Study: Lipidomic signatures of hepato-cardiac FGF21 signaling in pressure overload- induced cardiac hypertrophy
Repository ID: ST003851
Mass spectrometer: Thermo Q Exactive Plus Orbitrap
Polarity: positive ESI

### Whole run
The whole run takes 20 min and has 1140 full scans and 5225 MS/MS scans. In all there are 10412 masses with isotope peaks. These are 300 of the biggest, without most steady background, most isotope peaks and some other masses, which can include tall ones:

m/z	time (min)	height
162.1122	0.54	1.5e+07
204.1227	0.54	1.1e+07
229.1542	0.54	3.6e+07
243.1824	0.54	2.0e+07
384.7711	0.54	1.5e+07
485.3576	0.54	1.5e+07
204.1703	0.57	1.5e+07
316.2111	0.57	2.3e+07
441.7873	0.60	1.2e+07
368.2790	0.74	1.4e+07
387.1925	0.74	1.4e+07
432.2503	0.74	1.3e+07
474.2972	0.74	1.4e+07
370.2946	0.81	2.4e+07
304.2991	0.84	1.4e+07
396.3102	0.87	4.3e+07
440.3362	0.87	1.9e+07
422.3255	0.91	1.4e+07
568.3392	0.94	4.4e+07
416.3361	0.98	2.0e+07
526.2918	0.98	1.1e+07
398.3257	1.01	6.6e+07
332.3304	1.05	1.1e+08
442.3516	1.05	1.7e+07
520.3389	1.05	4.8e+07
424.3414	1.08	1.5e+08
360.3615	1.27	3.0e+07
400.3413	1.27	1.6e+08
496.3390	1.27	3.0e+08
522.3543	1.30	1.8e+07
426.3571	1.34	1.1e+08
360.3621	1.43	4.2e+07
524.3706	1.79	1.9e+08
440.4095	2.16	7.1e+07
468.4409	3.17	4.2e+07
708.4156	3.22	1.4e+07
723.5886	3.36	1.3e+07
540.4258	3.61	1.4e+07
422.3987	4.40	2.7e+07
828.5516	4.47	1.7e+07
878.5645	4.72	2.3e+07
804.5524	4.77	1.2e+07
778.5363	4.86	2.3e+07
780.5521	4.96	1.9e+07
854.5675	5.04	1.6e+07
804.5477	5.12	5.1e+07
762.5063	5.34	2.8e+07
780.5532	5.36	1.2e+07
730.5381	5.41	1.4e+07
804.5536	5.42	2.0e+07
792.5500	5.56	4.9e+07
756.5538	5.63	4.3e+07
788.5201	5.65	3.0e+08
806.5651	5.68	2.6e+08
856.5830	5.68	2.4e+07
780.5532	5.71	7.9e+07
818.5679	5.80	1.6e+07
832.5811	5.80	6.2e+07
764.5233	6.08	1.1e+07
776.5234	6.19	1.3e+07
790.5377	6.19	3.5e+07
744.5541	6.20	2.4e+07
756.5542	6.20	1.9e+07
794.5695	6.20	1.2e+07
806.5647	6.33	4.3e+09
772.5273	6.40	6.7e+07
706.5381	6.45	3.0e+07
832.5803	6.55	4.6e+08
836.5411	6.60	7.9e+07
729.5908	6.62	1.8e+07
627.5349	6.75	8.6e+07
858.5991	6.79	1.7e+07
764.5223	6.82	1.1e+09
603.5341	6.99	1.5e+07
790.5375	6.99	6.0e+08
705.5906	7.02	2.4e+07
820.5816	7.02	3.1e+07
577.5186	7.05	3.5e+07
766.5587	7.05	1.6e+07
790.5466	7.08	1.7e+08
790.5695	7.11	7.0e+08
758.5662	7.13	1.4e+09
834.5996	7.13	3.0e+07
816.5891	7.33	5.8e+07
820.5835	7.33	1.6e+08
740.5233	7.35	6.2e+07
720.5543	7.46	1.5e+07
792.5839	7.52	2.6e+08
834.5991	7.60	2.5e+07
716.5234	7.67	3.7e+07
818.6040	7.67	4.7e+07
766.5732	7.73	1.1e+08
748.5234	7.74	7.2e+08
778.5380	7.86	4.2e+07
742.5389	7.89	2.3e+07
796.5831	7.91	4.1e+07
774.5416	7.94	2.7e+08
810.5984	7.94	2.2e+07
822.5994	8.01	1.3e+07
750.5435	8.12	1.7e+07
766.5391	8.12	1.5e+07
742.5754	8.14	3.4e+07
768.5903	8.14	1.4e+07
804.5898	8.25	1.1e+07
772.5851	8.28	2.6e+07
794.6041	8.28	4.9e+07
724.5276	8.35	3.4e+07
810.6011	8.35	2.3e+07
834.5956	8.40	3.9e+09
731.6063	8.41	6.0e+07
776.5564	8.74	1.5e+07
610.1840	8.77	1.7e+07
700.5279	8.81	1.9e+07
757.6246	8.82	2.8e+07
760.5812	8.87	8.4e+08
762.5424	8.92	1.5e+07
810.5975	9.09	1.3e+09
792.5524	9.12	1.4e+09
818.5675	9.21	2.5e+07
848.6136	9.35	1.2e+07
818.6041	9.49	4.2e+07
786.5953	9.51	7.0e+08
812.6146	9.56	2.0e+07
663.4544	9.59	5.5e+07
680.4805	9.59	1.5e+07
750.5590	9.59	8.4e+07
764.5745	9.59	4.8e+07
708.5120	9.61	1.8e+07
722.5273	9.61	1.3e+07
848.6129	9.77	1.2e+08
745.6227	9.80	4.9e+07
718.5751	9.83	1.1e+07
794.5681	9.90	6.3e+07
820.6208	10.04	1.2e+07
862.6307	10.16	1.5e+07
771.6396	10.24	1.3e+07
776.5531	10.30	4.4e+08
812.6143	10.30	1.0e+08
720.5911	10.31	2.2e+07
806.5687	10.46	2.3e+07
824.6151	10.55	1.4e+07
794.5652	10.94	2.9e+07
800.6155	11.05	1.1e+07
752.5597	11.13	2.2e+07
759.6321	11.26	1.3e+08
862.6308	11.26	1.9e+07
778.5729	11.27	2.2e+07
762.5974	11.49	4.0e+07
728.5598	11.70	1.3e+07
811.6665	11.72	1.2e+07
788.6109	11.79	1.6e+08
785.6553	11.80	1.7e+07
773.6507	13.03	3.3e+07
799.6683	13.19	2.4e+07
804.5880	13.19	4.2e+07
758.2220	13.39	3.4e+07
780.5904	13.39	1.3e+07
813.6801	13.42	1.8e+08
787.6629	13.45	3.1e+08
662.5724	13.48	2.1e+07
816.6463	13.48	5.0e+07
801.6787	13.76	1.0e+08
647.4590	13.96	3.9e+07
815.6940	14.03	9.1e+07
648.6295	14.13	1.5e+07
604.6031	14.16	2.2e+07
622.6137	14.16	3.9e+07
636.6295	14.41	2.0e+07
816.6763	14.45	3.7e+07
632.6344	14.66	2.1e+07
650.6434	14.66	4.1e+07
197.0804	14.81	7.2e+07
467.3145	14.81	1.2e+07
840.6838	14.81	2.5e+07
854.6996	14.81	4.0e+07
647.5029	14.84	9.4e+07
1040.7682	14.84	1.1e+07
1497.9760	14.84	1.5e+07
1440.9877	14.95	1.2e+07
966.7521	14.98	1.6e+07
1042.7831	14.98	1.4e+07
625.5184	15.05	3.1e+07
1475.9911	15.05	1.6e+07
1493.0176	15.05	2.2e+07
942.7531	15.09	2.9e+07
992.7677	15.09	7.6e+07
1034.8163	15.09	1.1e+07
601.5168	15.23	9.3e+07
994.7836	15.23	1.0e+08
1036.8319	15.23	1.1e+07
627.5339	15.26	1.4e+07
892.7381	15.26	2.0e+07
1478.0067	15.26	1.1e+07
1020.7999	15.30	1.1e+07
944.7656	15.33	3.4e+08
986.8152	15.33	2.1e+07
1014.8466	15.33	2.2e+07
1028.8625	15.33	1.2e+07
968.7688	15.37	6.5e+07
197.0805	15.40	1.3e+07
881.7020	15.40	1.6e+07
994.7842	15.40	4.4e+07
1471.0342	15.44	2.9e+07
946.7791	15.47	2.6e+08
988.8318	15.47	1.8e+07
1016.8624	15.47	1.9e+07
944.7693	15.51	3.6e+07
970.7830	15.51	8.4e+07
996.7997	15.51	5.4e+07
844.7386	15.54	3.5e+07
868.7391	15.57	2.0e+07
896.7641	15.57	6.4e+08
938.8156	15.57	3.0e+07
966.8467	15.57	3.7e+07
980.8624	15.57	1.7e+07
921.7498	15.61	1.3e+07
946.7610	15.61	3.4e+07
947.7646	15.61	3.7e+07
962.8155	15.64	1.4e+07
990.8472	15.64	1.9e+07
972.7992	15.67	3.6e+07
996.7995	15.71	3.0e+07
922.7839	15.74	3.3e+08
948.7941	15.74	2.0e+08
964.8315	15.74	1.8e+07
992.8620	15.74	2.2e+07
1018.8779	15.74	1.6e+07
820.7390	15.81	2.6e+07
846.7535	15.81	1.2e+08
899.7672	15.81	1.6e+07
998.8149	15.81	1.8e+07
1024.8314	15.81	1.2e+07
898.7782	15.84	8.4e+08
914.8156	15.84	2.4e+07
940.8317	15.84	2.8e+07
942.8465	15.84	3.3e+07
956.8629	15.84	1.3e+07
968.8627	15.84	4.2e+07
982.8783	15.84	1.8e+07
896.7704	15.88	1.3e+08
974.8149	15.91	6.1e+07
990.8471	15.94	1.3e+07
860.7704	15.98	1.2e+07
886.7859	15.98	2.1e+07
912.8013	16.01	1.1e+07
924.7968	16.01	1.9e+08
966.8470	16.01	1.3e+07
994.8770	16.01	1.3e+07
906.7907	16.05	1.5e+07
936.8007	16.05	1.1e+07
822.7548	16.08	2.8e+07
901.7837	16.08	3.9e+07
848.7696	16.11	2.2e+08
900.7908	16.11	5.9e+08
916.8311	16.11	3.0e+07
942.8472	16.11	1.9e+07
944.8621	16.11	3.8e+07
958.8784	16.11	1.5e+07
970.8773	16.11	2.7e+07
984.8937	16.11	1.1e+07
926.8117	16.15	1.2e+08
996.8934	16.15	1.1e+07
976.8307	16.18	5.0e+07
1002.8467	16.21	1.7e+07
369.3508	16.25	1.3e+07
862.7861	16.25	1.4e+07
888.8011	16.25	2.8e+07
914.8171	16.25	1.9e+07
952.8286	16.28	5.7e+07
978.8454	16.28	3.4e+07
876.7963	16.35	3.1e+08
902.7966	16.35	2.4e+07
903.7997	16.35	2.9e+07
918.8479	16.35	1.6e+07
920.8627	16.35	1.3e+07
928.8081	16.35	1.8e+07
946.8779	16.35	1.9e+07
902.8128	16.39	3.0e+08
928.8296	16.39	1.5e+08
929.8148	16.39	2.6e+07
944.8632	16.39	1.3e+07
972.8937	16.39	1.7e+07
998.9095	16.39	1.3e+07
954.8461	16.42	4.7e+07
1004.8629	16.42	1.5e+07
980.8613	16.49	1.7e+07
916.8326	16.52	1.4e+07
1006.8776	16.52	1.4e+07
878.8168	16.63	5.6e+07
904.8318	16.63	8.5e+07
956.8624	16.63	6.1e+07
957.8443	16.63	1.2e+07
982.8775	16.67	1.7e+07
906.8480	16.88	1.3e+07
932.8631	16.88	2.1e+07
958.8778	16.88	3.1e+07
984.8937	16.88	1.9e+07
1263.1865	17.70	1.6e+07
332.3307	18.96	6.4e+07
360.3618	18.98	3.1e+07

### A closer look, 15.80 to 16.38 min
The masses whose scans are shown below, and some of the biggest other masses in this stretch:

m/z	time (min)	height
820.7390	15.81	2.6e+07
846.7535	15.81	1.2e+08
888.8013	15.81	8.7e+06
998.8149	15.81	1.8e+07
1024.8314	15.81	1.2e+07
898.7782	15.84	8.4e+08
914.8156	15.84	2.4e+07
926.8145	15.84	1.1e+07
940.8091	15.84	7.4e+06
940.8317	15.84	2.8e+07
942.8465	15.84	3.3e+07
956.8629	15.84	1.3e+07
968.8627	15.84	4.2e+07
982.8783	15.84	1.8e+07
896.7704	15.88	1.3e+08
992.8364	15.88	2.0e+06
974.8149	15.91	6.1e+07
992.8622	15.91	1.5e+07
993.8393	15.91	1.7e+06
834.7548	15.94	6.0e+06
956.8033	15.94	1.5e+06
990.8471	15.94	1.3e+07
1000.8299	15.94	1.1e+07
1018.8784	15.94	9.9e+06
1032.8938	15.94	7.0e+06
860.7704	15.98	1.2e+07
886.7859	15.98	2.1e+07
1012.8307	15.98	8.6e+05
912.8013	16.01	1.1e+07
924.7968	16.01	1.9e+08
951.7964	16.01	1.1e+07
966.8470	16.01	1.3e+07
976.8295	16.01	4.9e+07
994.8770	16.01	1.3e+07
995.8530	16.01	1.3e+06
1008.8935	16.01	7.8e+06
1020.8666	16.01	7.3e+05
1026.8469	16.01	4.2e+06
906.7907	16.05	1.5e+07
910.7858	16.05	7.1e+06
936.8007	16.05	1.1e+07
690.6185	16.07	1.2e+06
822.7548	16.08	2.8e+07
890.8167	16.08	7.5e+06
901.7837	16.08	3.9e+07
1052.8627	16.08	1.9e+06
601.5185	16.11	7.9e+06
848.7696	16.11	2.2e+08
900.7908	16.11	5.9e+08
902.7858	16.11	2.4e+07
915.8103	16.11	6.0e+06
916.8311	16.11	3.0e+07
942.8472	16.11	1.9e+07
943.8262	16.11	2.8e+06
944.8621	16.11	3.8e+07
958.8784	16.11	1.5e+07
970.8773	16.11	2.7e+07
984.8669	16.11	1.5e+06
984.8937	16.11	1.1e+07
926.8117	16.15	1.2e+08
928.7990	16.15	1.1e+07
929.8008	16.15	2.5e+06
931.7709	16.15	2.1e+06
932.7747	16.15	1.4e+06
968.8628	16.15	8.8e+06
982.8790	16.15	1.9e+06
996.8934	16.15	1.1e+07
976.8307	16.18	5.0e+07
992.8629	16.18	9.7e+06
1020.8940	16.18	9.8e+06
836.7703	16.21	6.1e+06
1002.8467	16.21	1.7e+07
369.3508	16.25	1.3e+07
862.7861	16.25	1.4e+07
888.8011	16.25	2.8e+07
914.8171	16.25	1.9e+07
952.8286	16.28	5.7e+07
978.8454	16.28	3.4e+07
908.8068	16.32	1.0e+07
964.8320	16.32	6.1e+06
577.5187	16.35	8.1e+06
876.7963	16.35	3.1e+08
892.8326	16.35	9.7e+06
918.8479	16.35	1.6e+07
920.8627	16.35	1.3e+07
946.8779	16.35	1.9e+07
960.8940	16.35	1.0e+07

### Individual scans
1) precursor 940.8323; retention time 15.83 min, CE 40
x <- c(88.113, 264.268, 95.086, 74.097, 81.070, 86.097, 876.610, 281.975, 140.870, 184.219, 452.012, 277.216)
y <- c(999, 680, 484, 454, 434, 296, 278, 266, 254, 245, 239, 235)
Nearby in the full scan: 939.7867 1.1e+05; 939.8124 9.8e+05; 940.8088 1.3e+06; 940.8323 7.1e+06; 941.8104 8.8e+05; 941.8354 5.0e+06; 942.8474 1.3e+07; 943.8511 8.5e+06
Best ion formula, uncertain: C60H110NO6+. Confidence 0.87.
Annotated peaks: 277.216 C18H29O2+; 264.268 C18H34N+; 95.086 C7H11+; 81.070 C6H9+

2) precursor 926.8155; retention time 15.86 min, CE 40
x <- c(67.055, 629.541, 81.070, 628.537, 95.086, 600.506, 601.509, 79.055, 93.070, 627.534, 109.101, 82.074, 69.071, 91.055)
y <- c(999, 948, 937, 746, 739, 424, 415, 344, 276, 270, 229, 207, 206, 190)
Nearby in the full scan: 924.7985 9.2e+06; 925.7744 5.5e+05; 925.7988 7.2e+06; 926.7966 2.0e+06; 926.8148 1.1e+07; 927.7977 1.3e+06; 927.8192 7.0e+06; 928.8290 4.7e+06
Best ion formula, uncertain: C59H108NO6+. Confidence 0.83.
Annotated peaks: 629.541 C40H71NO4+•; 627.534 C41H71O4+; 601.509 C38H67NO4+•; 109.101 C8H13+; 95.086 C7H11+; 93.070 C7H9+; 91.055 C7H7+; 81.070 C6H9+; 79.055 C6H7+; 69.071 C5H9+; 67.055 C5H7+

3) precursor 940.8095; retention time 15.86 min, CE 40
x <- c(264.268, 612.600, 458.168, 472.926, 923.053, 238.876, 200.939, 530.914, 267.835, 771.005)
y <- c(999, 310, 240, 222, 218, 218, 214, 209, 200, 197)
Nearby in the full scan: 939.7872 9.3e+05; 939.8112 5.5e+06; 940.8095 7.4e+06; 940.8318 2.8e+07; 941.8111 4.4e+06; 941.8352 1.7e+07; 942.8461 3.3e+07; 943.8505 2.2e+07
Best ion formula, uncertain: C60H108NO6+. The selected precursor is its M+2 isotope peak. The spectrum may be mixed.

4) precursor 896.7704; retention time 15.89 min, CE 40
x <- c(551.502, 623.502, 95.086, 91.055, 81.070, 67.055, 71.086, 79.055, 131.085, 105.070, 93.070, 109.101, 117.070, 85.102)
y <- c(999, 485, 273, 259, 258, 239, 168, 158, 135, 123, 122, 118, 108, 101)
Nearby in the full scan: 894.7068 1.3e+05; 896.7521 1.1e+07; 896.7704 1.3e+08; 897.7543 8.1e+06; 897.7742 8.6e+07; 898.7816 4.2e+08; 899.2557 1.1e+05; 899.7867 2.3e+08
triacylglycerol; TG 54:6; C57H98O6; [M+NH4]+. Only the total of carbons and double bonds is known.
Annotated peaks: 623.502 C41H67O4+; 551.502 C35H67O4+; 131.085 C10H11+; 117.070 C9H9+; 109.101 C8H13+; 105.070 C8H9+; 95.086 C7H11+; 93.070 C7H9+; 91.055 C7H7+; 85.102 C6H13+; 81.070 C6H9+; 79.055 C6H7+; 71.086 C5H11+; 67.055 C5H7+

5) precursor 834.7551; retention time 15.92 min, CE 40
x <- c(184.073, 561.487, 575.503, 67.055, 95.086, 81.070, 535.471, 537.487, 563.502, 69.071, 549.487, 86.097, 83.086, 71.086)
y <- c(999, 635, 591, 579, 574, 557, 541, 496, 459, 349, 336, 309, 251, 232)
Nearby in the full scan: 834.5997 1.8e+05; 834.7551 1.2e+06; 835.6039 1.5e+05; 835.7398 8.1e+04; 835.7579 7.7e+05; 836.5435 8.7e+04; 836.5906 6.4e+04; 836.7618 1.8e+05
The ion is best explained as C52H100NO6+.
Annotated peaks: 575.503 C37H67O4+; 563.502 C36H67O4+; 561.487 C36H65O4+; 549.487 C35H65O4+; 537.487 C34H65O4+; 535.471 C34H63O4+; 95.086 C7H11+; 86.097 C5H12N+; 83.086 C6H11+; 81.070 C6H9+; 71.086 C5H11+; 69.071 C5H9+; 67.055 C5H7+

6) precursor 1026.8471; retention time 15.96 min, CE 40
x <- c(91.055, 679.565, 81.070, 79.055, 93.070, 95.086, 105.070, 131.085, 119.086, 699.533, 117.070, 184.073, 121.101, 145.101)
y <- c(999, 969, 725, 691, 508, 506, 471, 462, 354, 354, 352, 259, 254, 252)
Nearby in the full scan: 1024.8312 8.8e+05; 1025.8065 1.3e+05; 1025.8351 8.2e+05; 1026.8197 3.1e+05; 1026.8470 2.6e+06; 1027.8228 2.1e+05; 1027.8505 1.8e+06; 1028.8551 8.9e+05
The ion is C67H112NO6+. Confidence 0.92.
Annotated peaks: 699.533 C47H71O4+; 679.565 C45H75O4+; 145.101 C11H13+; 131.085 C10H11+; 121.101 C9H13+; 119.086 C9H11+; 117.070 C9H9+; 105.070 C8H9+; 95.086 C7H11+; 93.070 C7H9+; 91.055 C7H7+; 81.070 C6H9+; 79.055 C6H7+

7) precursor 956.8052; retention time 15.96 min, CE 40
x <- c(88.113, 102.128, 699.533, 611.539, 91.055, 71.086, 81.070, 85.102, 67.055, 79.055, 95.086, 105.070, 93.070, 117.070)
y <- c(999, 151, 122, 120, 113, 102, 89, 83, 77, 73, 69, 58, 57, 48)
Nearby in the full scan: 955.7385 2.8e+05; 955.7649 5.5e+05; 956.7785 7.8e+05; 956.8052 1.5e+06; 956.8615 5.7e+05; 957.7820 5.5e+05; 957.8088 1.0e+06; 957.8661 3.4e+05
The ion is C63H106NO5+. This ion alone may not settle the call. Confidence 0.94.
Annotated peaks: 699.533 C47H71O4+; 611.539 C41H71O3+; 117.070 C9H9+; 105.070 C8H9+; 102.128 C6H16N+; 95.086 C7H11+; 93.070 C7H9+; 91.055 C7H7+; 88.113 C5H14N+; 85.102 C6H13+; 81.070 C6H9+; 79.055 C6H7+; 71.086 C5H11+; 67.055 C5H7+

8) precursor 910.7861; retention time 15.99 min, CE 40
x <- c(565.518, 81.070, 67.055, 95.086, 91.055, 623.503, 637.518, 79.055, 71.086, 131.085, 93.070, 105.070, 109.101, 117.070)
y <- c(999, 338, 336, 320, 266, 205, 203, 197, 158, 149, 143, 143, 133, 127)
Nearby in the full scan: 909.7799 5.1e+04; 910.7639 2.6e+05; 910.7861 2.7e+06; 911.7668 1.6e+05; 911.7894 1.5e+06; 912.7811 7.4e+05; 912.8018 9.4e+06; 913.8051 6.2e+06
Level 3: TG 55:6 | C58H100O6 | [M+NH4]+.
Annotated peaks: 637.518 C42H69O4+; 623.503 C41H67O4+; 565.518 C36H69O4+; 131.085 C10H11+; 117.070 C9H9+; 109.101 C8H13+; 105.070 C8H9+; 95.086 C7H11+; 93.070 C7H9+; 91.055 C7H7+; 81.070 C6H9+; 79.055 C6H7+; 71.086 C5H11+; 67.055 C5H7+

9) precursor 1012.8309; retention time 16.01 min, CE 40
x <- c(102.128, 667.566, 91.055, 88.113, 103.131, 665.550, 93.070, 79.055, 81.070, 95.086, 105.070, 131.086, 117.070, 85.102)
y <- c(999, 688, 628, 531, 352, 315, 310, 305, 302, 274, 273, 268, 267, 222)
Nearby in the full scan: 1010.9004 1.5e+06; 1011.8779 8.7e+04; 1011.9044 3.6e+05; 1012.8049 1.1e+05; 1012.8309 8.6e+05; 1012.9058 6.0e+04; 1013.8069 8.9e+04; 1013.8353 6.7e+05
The ion is C66H110NO6+. Confidence 0.98.
Annotated peaks: 667.566 C44H75O4+; 665.550 C44H73O4+; 131.086 C10H11+; 117.070 C9H9+; 105.070 C8H9+; 95.086 C7H11+; 93.070 C7H9+; 91.055 C7H7+; 85.102 C6H13+; 81.070 C6H9+; 79.055 C6H7+

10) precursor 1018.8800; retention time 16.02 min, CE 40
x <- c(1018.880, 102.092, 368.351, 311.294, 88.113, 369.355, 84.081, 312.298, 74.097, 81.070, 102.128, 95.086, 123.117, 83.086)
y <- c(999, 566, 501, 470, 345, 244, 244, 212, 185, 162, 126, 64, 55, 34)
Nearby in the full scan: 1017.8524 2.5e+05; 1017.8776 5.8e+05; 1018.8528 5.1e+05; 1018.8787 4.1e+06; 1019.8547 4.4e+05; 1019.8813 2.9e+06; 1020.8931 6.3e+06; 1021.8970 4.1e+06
Best ion formula, uncertain: C66H116NO6+. This scan alone may not settle the call. Confidence 0.82.
Annotated peaks: 1018.880 C66H116NO6+ (precursor); 311.294 C20H39O2+; 123.117 C9H15+; 95.086 C7H11+; 83.086 C6H11+; 81.070 C6H9+

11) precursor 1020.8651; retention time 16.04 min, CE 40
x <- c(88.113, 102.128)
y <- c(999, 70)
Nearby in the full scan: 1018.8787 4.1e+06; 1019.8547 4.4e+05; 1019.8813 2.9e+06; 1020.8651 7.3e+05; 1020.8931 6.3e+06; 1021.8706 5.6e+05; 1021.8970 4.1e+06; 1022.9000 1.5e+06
Fragments with one fitting formula: 102.128 C6H16N+, 88.113 C5H14N+. The spectrum may be mixed.

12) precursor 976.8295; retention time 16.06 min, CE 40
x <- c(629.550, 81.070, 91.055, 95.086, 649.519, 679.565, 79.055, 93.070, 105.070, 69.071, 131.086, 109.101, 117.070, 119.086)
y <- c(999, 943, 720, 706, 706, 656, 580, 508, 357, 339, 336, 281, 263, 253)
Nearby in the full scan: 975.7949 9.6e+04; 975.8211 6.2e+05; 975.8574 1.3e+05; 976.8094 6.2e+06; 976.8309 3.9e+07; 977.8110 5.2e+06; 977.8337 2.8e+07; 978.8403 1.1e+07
The ion is C63H110NO6+. Confidence 0.99. Class: Glycerolipids.
Annotated peaks: 679.565 C45H75O4+; 649.519 C43H69O4+; 629.550 C41H73O4+; 131.086 C10H11+; 119.086 C9H11+; 117.070 C9H9+; 109.101 C8H13+; 105.070 C8H9+; 95.086 C7H11+; 93.070 C7H9+; 91.055 C7H7+; 81.070 C6H9+; 79.055 C6H7+; 69.071 C5H9+

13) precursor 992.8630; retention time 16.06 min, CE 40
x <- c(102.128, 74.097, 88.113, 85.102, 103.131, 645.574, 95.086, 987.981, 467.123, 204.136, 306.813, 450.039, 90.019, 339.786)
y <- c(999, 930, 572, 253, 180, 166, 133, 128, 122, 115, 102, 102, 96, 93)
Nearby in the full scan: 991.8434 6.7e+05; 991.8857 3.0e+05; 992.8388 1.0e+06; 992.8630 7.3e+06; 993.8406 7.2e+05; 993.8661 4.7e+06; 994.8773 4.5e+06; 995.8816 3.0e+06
Best ion formula, uncertain: C62H115NNaO6+. This ion alone may not settle the call. Confidence 0.70.
Annotated peaks: 645.574 C41H75NO4+•; 204.136 C11H19NNaO+; 102.128 C6H16N+; 95.086 C7H11+; 90.019 C2H4NO3+; 88.113 C5H14N+; 85.102 C6H13+; 74.097 C4H12N+

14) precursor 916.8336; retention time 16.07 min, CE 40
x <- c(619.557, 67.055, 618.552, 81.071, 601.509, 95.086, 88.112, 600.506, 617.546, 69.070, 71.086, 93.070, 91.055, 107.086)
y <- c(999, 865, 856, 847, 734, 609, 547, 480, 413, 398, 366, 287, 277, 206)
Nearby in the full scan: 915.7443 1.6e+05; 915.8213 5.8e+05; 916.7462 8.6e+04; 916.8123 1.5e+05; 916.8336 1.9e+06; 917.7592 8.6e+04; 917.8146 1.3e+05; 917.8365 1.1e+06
The ion is C58H110NO6+. Confidence 0.94.
Annotated peaks: 619.557 C39H73NO4+•; 601.509 C38H67NO4+•; 107.086 C8H11+; 95.086 C7H11+; 93.070 C7H9+; 91.055 C7H7+; 81.071 C6H9+; 71.086 C5H11+; 69.070 C5H9+; 67.055 C5H7+

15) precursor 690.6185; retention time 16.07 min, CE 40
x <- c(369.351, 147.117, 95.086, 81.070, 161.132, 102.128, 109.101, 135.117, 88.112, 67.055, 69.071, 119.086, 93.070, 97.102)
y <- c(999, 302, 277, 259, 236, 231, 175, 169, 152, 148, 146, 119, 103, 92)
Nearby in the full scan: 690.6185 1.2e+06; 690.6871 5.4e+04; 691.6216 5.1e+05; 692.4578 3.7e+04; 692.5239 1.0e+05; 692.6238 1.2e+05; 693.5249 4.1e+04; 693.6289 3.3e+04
The ion is C47H80NO2+. Confidence 1.00. Class: Steroids and steroid derivatives.
Annotated peaks: 369.351 C27H45+; 161.132 C12H17+; 147.117 C11H15+; 135.117 C10H15+; 119.086 C9H11+; 109.101 C8H13+; 97.102 C7H13+; 95.086 C7H11+; 93.070 C7H9+; 81.070 C6H9+; 69.071 C5H9+; 67.055 C5H7+

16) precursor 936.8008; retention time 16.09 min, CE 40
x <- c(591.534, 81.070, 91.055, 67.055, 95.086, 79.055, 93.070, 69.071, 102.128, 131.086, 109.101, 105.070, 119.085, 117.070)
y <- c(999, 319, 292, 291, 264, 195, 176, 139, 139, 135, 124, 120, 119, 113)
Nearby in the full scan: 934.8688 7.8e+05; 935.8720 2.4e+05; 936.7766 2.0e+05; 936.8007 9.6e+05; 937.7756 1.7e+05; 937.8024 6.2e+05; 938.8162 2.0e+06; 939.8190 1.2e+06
The ion is C60H106NO6+. Confidence 0.91.
Annotated peaks: 591.534 C38H71O4+; 131.086 C10H11+; 119.085 C9H11+; 117.070 C9H9+; 109.101 C8H13+; 105.070 C8H9+; 95.086 C7H11+; 93.070 C7H9+; 91.055 C7H7+; 81.070 C6H9+; 79.055 C6H7+; 69.071 C5H9+; 67.055 C5H7+

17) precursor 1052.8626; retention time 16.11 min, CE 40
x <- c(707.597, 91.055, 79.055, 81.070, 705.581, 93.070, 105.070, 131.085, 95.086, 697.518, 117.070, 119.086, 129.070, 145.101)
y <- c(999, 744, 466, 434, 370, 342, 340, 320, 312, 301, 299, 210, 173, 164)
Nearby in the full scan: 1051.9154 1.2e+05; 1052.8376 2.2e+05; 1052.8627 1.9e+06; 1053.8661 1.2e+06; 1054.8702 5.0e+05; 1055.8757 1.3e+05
Likely formula C69H110O6 ([M+NH4]+, ion C69H114NO6+). Confidence 0.92.
Annotated peaks: 707.597 C47H79O4+; 705.581 C47H77O4+; 697.518 C47H69O4+; 145.101 C11H13+; 131.085 C10H11+; 129.070 C10H9+; 119.086 C9H11+; 117.070 C9H9+; 105.070 C8H9+; 95.086 C7H11+; 93.070 C7H9+; 91.055 C7H7+; 81.070 C6H9+; 79.055 C6H7+

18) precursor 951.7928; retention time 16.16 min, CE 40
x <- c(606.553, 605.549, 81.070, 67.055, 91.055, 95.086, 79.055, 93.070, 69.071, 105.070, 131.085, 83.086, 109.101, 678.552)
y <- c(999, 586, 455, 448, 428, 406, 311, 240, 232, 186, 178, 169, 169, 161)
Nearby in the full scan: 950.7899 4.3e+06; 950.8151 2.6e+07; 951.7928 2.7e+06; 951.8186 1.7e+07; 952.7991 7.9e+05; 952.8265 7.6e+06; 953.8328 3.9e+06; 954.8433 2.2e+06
Fragments with one fitting formula: 131.085 C10H11+, 109.101 C8H13+, 105.070 C8H9+, 95.086 C7H11+, 93.070 C7H9+, 91.055 C7H7+, 83.086 C6H11+, 81.070 C6H9+, 79.055 C6H7+, 69.071 C5H9+, 67.055 C5H7+. The spectrum may be mixed.

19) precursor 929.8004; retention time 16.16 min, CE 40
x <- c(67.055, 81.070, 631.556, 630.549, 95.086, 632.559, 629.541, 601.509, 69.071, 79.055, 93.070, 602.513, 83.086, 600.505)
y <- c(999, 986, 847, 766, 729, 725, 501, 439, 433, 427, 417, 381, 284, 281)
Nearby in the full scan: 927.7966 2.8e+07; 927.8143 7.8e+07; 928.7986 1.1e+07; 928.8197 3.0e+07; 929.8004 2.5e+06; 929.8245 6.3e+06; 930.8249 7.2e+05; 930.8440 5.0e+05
Fragments with one fitting formula: 95.086 C7H11+, 93.070 C7H9+, 83.086 C6H11+, 81.070 C6H9+, 79.055 C6H7+, 69.071 C5H9+, 67.055 C5H7+. The spectrum may be mixed.

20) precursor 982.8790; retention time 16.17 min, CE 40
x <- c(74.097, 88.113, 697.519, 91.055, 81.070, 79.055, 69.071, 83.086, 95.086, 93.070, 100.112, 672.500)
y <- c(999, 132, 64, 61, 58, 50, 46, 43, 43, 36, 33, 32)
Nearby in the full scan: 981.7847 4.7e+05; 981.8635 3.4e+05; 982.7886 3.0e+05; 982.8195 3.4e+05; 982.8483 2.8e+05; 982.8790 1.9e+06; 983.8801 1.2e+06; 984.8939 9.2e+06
The ion is C63H116NO6+. Confidence 0.97.
Annotated peaks: 95.086 C7H11+; 91.055 C7H7+; 83.086 C6H11+; 81.070 C6H9+; 79.055 C6H7+; 69.071 C5H9+

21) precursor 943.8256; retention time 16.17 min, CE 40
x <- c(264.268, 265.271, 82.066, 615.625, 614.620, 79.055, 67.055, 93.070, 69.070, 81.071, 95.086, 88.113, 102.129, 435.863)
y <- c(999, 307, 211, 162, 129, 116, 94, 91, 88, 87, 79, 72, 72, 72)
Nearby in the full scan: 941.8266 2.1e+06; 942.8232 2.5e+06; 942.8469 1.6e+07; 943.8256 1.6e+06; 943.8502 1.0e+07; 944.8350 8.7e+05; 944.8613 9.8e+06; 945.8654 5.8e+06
Fragments with one fitting formula: 102.129 C6H16N+, 95.086 C7H11+, 93.070 C7H9+, 88.113 C5H14N+, 82.066 C5H8N+, 81.071 C6H9+, 79.055 C6H7+, 69.070 C5H9+, 67.055 C5H7+. The spectrum may be mixed.

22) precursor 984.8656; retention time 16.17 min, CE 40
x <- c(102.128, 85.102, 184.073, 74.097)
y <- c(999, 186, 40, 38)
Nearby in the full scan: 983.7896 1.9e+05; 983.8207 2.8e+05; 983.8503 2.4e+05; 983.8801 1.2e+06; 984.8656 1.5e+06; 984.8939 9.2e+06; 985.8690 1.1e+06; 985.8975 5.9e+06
Fragments with one fitting formula: 102.128 C6H16N+, 85.102 C6H13+. The spectrum may be mixed.

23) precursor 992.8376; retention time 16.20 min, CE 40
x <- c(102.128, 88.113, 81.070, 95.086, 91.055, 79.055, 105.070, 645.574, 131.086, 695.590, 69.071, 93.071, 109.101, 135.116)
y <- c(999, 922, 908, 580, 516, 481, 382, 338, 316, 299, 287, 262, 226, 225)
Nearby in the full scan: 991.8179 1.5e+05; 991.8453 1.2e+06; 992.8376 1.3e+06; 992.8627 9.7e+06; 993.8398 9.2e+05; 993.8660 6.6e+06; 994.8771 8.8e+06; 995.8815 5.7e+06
Fragments with one fitting formula: 135.116 C10H15+, 131.086 C10H11+, 109.101 C8H13+, 105.070 C8H9+, 102.128 C6H16N+, 95.086 C7H11+, 93.071 C7H9+, 91.055 C7H7+, 88.113 C5H14N+, 81.070 C6H9+, 79.055 C6H7+, 69.071 C5H9+. The spectrum may be mixed.

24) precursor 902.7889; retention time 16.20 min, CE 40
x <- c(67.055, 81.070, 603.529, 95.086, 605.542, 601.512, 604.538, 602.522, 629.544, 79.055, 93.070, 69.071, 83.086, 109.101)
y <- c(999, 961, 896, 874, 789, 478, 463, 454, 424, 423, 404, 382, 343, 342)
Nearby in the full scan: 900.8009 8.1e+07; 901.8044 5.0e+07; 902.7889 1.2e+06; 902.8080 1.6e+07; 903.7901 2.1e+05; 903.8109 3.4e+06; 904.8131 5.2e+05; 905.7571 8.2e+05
Fragments with one fitting formula: 109.101 C8H13+, 95.086 C7H11+, 93.070 C7H9+, 83.086 C6H11+, 81.070 C6H9+, 79.055 C6H7+, 69.071 C5H9+, 67.055 C5H7+. The spectrum may be mixed.

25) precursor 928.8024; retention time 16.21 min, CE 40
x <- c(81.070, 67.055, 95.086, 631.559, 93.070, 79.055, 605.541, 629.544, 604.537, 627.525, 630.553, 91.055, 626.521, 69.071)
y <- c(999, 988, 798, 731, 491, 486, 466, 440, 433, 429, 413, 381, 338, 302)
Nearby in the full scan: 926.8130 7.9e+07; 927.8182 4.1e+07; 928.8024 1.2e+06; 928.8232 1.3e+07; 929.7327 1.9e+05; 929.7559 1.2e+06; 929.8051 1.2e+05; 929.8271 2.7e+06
Fragments with one fitting formula: 95.086 C7H11+, 93.070 C7H9+, 91.055 C7H7+, 81.070 C6H9+, 79.055 C6H7+, 69.071 C5H9+, 67.055 C5H7+. The spectrum may be mixed.

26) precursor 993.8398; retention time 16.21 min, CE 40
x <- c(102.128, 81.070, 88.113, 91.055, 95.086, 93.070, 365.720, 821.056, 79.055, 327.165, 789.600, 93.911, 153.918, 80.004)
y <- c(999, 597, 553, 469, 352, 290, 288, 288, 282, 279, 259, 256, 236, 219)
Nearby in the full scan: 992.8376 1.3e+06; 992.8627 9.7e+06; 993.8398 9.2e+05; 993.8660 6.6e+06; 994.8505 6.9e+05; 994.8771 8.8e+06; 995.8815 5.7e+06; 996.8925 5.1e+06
Fragments with one fitting formula: 102.128 C6H16N+, 95.086 C7H11+, 93.070 C7H9+, 91.055 C7H7+, 88.113 C5H14N+, 81.070 C6H9+, 79.055 C6H7+. The spectrum may be mixed.

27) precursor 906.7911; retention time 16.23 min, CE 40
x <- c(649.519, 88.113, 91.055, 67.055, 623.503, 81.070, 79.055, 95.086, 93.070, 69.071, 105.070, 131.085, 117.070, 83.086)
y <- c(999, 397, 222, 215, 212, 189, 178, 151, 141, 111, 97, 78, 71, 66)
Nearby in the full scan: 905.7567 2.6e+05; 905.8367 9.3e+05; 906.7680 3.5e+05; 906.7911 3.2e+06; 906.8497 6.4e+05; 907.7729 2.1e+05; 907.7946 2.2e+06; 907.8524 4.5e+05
The ion is C59H104NO5+. This ion alone may not settle the call. Confidence 0.98.
Annotated peaks: 649.519 C43H69O4+; 623.503 C41H67O4+; 131.085 C10H11+; 117.070 C9H9+; 105.070 C8H9+; 95.086 C7H11+; 93.070 C7H9+; 91.055 C7H7+; 88.113 C5H14N+; 83.086 C6H11+; 81.070 C6H9+; 79.055 C6H7+; 69.071 C5H9+; 67.055 C5H7+

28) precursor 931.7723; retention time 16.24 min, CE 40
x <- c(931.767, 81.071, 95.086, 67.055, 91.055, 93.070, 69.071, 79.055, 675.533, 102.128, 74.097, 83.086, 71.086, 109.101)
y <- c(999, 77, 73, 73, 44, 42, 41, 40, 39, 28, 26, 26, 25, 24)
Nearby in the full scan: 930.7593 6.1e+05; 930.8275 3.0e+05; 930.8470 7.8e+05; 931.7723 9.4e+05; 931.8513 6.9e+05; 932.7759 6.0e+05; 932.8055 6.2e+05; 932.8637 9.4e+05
Fragments with one fitting formula: 109.101 C8H13+, 102.128 C6H16N+, 95.086 C7H11+, 93.070 C7H9+, 91.055 C7H7+, 83.086 C6H11+, 81.071 C6H9+, 79.055 C6H7+, 74.097 C4H12N+, 71.086 C5H11+, 69.071 C5H9+, 67.055 C5H7+.

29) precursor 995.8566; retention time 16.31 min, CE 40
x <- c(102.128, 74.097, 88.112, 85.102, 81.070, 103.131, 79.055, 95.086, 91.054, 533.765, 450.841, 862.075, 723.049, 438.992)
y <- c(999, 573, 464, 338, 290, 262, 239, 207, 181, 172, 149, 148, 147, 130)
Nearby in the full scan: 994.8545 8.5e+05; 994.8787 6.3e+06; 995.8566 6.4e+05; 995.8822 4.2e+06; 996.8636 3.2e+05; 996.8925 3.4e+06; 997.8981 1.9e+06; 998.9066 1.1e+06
Fragments with one fitting formula: 102.128 C6H16N+, 95.086 C7H11+, 91.054 C7H7+, 88.112 C5H14N+, 85.102 C6H13+, 81.070 C6H9+, 79.055 C6H7+, 74.097 C4H12N+. The spectrum may be mixed.

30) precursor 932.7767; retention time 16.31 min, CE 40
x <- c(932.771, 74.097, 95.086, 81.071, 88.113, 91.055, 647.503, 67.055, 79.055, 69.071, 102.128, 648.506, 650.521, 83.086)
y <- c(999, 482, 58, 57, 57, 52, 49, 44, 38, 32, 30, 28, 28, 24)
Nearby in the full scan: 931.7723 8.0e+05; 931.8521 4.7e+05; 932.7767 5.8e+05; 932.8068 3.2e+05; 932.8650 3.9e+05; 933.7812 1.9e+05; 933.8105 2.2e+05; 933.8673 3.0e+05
Best ion formula, uncertain: C59H104NaO6+. The selected precursor is its M+1 isotope peak. The spectrum may be mixed.

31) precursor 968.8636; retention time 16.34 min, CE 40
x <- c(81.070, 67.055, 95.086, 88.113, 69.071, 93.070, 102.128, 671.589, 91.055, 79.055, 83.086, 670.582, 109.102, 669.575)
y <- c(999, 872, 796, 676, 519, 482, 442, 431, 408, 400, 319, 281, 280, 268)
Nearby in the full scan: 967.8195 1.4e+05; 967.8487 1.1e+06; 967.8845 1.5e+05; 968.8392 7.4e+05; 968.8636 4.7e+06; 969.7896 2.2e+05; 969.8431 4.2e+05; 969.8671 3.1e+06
Best ion formula, uncertain: C62H114NO6+. This scan alone may not settle the call. Confidence 0.86.
Annotated peaks: 671.589 C43H77NO4+•; 670.582 C43H76NO4+; 669.575 C43H75NO4+•; 109.102 C8H13+; 102.128 C6H16N+; 95.086 C7H11+; 93.070 C7H9+; 91.055 C7H7+; 88.113 C5H14N+; 83.086 C6H11+; 81.070 C6H9+; 79.055 C6H7+; 69.071 C5H9+; 67.055 C5H7+

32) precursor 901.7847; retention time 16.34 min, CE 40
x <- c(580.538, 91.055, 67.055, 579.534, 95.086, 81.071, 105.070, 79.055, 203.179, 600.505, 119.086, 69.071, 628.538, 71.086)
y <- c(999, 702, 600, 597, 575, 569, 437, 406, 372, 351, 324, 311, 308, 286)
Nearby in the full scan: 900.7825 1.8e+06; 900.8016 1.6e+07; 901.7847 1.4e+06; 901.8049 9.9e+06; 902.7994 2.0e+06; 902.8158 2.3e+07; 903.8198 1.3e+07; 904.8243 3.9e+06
Fragments with one fitting formula: 119.086 C9H11+, 105.070 C8H9+, 95.086 C7H11+, 91.055 C7H7+, 81.071 C6H9+, 79.055 C6H7+, 71.086 C5H11+, 69.071 C5H9+, 67.055 C5H7+. The spectrum may be mixed.

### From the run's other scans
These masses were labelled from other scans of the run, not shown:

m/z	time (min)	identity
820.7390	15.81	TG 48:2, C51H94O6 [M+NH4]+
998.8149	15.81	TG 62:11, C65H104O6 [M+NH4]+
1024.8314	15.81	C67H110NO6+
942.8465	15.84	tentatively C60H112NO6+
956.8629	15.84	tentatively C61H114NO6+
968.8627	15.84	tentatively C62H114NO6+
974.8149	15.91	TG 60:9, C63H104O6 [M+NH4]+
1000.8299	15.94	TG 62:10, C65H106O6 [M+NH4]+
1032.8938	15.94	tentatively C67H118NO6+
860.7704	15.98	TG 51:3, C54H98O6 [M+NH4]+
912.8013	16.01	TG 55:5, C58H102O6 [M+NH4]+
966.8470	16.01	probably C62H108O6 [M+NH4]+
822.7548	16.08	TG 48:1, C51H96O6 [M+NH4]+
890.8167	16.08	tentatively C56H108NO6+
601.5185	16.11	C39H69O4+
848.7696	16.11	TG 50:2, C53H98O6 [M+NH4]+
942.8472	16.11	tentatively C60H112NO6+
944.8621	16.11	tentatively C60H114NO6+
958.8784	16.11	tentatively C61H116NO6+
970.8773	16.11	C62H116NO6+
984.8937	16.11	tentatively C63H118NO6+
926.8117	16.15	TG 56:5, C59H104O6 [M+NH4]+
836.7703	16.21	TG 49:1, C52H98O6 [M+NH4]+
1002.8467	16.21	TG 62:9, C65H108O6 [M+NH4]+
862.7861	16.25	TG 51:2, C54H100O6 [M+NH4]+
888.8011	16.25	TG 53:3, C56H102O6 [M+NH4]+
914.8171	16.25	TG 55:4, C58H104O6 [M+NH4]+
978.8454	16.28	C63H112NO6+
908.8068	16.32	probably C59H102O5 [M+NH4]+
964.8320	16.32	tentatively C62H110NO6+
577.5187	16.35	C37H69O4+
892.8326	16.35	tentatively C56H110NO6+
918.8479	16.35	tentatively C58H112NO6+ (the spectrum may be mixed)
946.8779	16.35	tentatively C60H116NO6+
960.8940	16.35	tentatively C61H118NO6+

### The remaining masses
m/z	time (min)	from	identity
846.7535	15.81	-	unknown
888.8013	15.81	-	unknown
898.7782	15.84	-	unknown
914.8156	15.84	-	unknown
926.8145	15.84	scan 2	tentatively C59H108NO6+
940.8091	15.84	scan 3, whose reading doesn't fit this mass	unknown
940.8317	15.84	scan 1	tentatively C60H110NO6+
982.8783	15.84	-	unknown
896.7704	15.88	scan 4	TG 54:6, C57H98O6 [M+NH4]+
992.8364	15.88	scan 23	unknown
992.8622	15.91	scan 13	tentatively C62H115NNaO6+
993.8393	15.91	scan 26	unknown
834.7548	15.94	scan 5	C52H100NO6+
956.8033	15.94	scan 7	probably C63H106NO5+
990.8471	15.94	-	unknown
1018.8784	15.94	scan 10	tentatively C66H116NO6+
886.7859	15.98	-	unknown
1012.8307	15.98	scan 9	C66H110NO6+
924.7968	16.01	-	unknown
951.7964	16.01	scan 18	unknown
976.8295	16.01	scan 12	C63H110NO6+
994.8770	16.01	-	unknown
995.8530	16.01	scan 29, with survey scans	probably an isotope peak of 994.8472
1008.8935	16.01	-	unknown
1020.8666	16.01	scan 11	unknown
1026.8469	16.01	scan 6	C67H112NO6+
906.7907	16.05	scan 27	probably C59H104NO5+
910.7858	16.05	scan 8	TG 55:6, C58H100O6 [M+NH4]+
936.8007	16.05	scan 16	C60H106NO6+
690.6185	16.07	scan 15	C47H80NO2+
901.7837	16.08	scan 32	unknown
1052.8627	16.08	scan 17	probably C69H110O6 [M+NH4]+
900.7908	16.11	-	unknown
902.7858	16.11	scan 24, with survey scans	probably an isotope peak of 900.7908
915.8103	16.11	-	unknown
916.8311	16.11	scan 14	C58H110NO6+
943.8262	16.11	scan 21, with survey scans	probably an isotope peak of 942.8235
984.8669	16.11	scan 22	unknown
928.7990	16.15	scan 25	unknown
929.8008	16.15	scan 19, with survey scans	probably an isotope peak of 928.7990
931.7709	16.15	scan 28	unknown
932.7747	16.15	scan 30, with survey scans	probably an isotope peak of 931.7709
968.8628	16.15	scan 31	tentatively C62H114NO6+
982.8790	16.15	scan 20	C63H116NO6+
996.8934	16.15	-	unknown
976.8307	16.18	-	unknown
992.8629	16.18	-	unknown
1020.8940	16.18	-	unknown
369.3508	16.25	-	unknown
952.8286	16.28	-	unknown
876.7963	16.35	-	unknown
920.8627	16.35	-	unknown